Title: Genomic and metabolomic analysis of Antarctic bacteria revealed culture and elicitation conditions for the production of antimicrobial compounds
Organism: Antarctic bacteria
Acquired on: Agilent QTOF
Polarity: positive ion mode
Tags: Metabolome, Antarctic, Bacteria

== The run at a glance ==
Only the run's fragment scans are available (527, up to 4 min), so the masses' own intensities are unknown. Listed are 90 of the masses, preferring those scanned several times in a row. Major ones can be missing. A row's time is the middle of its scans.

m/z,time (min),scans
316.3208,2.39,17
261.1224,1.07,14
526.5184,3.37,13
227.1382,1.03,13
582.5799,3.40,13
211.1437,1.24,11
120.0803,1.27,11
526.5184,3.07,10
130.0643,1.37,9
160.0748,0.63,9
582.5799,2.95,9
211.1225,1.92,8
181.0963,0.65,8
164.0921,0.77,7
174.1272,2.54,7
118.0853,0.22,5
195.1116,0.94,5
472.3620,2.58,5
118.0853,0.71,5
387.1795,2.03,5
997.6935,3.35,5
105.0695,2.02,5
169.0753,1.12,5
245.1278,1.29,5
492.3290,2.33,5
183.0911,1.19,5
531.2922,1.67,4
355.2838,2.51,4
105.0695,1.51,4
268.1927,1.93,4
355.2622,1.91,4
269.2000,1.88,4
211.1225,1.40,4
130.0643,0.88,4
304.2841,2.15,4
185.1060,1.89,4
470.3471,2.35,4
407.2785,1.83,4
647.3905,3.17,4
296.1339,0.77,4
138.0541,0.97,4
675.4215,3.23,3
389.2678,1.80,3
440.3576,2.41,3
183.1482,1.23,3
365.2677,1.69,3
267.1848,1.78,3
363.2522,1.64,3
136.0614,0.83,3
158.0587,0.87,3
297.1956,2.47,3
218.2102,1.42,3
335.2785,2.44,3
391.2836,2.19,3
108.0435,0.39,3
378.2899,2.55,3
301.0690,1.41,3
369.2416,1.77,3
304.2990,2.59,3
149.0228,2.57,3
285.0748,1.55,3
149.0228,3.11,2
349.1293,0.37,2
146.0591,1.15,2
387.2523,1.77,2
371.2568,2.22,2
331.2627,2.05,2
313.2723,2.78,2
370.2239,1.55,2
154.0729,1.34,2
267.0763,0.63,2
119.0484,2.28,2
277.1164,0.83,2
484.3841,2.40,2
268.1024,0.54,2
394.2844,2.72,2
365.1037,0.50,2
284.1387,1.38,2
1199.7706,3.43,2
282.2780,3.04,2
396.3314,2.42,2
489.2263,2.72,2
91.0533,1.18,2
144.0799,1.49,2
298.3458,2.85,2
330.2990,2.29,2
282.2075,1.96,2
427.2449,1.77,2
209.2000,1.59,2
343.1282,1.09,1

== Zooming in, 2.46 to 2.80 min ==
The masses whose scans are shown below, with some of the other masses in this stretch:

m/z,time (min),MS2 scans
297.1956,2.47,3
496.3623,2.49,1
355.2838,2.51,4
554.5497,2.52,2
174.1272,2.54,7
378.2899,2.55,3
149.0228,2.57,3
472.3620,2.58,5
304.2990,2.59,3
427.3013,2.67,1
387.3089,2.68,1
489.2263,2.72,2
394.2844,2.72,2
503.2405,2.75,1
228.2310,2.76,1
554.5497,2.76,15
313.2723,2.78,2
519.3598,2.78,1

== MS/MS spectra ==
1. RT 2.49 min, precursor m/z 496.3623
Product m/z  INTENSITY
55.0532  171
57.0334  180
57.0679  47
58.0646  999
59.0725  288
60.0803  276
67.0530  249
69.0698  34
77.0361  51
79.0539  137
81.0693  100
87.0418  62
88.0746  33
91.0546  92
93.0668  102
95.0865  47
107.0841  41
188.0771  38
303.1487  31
Low-mass fragments fit 91.0546 C7H7+, 60.0803 C3H10N+, 58.0646 C3H8N+, 57.0334 C3H5O+, 55.0532 C4H7+.

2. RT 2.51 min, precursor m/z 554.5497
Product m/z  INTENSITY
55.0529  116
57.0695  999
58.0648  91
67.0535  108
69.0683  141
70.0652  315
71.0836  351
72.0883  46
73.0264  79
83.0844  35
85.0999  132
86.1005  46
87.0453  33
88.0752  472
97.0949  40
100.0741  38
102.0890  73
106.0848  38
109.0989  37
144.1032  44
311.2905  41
Best ion formula, uncertain: C35H72NO3+. Estimated probability 0.88.
Peaks:
- m/z 55.0529 C4H7+
- m/z 57.0695 C4H9+
- m/z 67.0535 C5H7+
- m/z 69.0683 C5H9+
- m/z 85.0999 C6H13+
- m/z 311.2905 C20H39O2+

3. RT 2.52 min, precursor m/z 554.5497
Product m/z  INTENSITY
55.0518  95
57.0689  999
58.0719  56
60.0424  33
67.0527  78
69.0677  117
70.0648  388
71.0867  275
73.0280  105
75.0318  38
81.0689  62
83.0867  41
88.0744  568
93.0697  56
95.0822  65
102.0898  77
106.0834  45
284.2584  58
Best ion formula, uncertain: C35H72NO3+. Estimated probability 0.88.
Peaks:
- m/z 57.0689 C4H9+
- m/z 67.0527 C5H7+
- m/z 71.0867 C5H11+
- m/z 73.0280 C3H5O2+
- m/z 81.0689 C6H9+
- m/z 83.0867 C6H11+
- m/z 93.0697 C7H9+
- m/z 284.2584 C17H34NO2+

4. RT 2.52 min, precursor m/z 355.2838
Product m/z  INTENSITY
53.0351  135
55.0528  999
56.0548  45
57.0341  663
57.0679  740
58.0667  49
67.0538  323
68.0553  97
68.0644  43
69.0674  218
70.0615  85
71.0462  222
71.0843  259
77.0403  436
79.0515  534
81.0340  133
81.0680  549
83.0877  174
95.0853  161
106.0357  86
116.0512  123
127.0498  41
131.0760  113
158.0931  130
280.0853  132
Best ion formula, uncertain: C21H39O4+. This scan alone may not settle the call. Estimated probability 0.79.
Peaks:
- m/z 55.0528 C4H7+
- m/z 57.0341 C3H5O+
- m/z 67.0538 C5H7+
- m/z 71.0843 C5H11+
- m/z 81.0340 C5H5O+
- m/z 81.0680 C6H9+
- m/z 95.0853 C7H11+

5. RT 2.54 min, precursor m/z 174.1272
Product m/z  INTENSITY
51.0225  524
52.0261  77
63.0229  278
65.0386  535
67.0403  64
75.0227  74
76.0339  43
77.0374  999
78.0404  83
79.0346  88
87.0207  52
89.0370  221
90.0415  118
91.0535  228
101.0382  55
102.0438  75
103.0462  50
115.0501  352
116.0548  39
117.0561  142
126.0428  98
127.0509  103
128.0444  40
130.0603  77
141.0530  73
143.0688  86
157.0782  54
[M+H]+ of C12H15N; best candidate, uncertain: 2,2,4-Trimethyl-1,2-dihydroquinoline, CC1=CC(C)(C)Nc2ccccc21. Estimated probability 0.55.
Structure candidates for C12H15N [M+H]+, most likely first:
- 55% 2,2,4-Trimethyl-1,2-dihydroquinoline, CC1=CC(C)(C)Nc2ccccc21
- 45% something else
Peaks:
- m/z 51.0225 C4H3+
- m/z 63.0229 C5H3+
- m/z 65.0386 C5H5+
- m/z 77.0374 C6H5+ loss of C6H11N
- m/z 89.0370 C7H5+ loss of C5H11N
- m/z 91.0535 C7H7+ loss of C5H9N
- m/z 101.0382 C8H5+ loss of C4H11N

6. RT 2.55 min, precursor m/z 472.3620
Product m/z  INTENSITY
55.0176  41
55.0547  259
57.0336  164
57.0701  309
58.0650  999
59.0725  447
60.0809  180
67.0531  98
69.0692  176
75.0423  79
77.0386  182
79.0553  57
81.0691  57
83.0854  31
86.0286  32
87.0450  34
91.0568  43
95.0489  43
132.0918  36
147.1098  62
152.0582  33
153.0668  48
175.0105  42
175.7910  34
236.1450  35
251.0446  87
Best ion formula, uncertain: C26H50NO6+. This spectrum alone may not be enough to confirm it. Estimated probability 0.67.
Peaks:
- m/z 55.0176 C3H3O+
- m/z 55.0547 C4H7+
- m/z 57.0336 C3H5O+
- m/z 57.0701 C4H9+
- m/z 67.0531 C5H7+
- m/z 69.0692 C5H9+
- m/z 75.0423 C3H7O2+
- m/z 77.0386 C6H5+
- m/z 79.0553 C6H7+
- m/z 81.0691 C6H9+
- m/z 95.0489 C6H7O+

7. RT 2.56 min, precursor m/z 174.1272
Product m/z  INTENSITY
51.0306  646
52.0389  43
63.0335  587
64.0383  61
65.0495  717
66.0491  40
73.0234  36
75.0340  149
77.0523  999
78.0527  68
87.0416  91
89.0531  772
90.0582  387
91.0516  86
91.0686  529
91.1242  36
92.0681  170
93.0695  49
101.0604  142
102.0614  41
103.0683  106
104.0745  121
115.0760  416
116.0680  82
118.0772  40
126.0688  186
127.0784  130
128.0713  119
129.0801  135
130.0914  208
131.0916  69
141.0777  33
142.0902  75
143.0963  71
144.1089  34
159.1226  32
The ion is C12H16N+. This scan alone may not settle the call. Some main peaks are unassigned, so the spectrum may be mixed.

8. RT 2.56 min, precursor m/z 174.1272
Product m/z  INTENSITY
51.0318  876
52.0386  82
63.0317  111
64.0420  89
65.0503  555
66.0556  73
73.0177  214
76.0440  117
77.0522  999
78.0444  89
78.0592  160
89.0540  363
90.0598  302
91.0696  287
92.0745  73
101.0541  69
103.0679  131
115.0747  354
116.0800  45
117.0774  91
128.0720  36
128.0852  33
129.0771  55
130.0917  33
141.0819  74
The ion is C12H16N+. This scan alone may not settle the call. Some main peaks are unassigned, so the spectrum may be mixed.

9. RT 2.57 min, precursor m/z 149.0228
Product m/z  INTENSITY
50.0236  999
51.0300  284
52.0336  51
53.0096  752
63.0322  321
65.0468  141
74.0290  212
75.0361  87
Best ion formula, uncertain: C8H5O3+. Some main peaks are unassigned, so the spectrum may be mixed.

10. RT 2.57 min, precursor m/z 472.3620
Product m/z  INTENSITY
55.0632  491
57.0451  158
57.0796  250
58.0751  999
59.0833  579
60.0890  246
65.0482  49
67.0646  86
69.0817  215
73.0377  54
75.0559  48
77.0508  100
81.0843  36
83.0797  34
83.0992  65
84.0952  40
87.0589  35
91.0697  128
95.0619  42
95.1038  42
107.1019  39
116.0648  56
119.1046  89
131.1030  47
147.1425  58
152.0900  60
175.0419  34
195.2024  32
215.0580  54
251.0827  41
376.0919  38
Low-mass fragments fit 119.1046 C6H15O2+, 57.0451 C2H5N2+.

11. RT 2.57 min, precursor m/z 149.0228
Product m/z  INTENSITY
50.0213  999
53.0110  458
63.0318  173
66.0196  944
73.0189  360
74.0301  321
Best ion formula, uncertain: C8H5O3+. Some main peaks are unassigned, so the spectrum may be mixed.

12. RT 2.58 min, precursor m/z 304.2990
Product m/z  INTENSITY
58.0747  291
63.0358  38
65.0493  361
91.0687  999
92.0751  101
The ion is C21H38N+. Some main peaks are unassigned, so the spectrum may be mixed.

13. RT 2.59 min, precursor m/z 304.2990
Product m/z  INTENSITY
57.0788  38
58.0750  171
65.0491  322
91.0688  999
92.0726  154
The ion is C21H38N+. Some main peaks are unassigned, so the spectrum may be mixed.

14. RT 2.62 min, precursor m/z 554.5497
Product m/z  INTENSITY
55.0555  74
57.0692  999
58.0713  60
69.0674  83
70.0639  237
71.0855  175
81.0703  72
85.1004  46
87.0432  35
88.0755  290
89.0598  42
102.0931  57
Best ion formula, uncertain: C35H72NO3+. Estimated probability 0.88.
Peaks:
- m/z 55.0555 C4H7+
- m/z 57.0692 C4H9+
- m/z 71.0855 C5H11+
- m/z 81.0703 C6H9+
- m/z 85.1004 C6H13+

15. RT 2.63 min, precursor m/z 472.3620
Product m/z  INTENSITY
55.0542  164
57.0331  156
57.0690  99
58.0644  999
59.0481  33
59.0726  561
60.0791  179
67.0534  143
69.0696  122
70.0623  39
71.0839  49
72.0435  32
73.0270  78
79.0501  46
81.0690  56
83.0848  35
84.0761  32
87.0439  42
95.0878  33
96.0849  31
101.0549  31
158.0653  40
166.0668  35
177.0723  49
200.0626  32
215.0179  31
Low-mass fragments fit 73.0270 C3H5O2+, 69.0696 C5H9+, 60.0791 C3H10N+, 58.0644 C3H8N+, 57.0690 C4H9+, 57.0331 C3H5O+, 55.0542 C4H7+.

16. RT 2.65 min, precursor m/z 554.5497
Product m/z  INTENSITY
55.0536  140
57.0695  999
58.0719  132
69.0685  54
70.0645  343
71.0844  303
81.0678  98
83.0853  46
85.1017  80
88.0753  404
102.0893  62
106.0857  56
Best ion formula, uncertain: C35H72NO3+. Estimated probability 0.88.
Peaks:
- m/z 55.0536 C4H7+
- m/z 57.0695 C4H9+
- m/z 69.0685 C5H9+
- m/z 71.0844 C5H11+
- m/z 83.0853 C6H11+
- m/z 85.1017 C6H13+

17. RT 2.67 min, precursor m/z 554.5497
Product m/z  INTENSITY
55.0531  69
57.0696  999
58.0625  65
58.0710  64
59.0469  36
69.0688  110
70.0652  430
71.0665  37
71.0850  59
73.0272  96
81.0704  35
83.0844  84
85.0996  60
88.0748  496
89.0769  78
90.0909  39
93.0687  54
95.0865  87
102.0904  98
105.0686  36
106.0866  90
Best ion formula, uncertain: C35H72NO3+. Estimated probability 0.88.
Peaks:
- m/z 55.0531 C4H7+
- m/z 57.0696 C4H9+
- m/z 69.0688 C5H9+
- m/z 71.0850 C5H11+
- m/z 73.0272 C3H5O2+
- m/z 83.0844 C6H11+
- m/z 85.0996 C6H13+
- m/z 93.0687 C7H9+
- m/z 95.0865 C7H11+

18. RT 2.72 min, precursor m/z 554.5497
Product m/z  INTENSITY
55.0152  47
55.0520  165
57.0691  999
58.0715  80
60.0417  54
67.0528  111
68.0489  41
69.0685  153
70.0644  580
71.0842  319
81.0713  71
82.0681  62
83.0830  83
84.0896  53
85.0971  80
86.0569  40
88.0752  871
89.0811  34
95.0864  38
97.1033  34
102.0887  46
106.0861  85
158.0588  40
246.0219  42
Best ion formula, uncertain: C35H72NO3+. Estimated probability 0.88.
Peaks:
- m/z 57.0691 C4H9+
- m/z 67.0528 C5H7+
- m/z 69.0685 C5H9+
- m/z 71.0842 C5H11+

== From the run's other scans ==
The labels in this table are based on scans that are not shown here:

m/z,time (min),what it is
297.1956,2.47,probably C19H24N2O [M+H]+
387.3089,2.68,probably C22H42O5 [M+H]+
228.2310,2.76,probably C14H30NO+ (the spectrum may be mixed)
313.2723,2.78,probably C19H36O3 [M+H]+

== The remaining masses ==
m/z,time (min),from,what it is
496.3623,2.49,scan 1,unassigned
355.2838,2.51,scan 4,tentatively C21H39O4+
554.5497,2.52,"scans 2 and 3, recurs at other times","tentatively C35H72NO3+ (perhaps background, or a peak's tail)"
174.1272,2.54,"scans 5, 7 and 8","tentatively 2,2,4-Trimethyl-1,2-dihydroquinoline, C12H15N [M+H]+, usually a lab contaminant"
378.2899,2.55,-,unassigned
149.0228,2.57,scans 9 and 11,tentatively C8H5O3+ (the spectrum may be mixed)
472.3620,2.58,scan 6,tentatively C26H50NO6+
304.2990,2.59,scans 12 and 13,probably C21H38N+ (the spectrum may be mixed)
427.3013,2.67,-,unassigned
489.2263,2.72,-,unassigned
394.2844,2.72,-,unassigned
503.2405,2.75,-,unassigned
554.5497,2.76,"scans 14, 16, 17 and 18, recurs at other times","tentatively C35H72NO3+ (perhaps background, or a peak's tail)"
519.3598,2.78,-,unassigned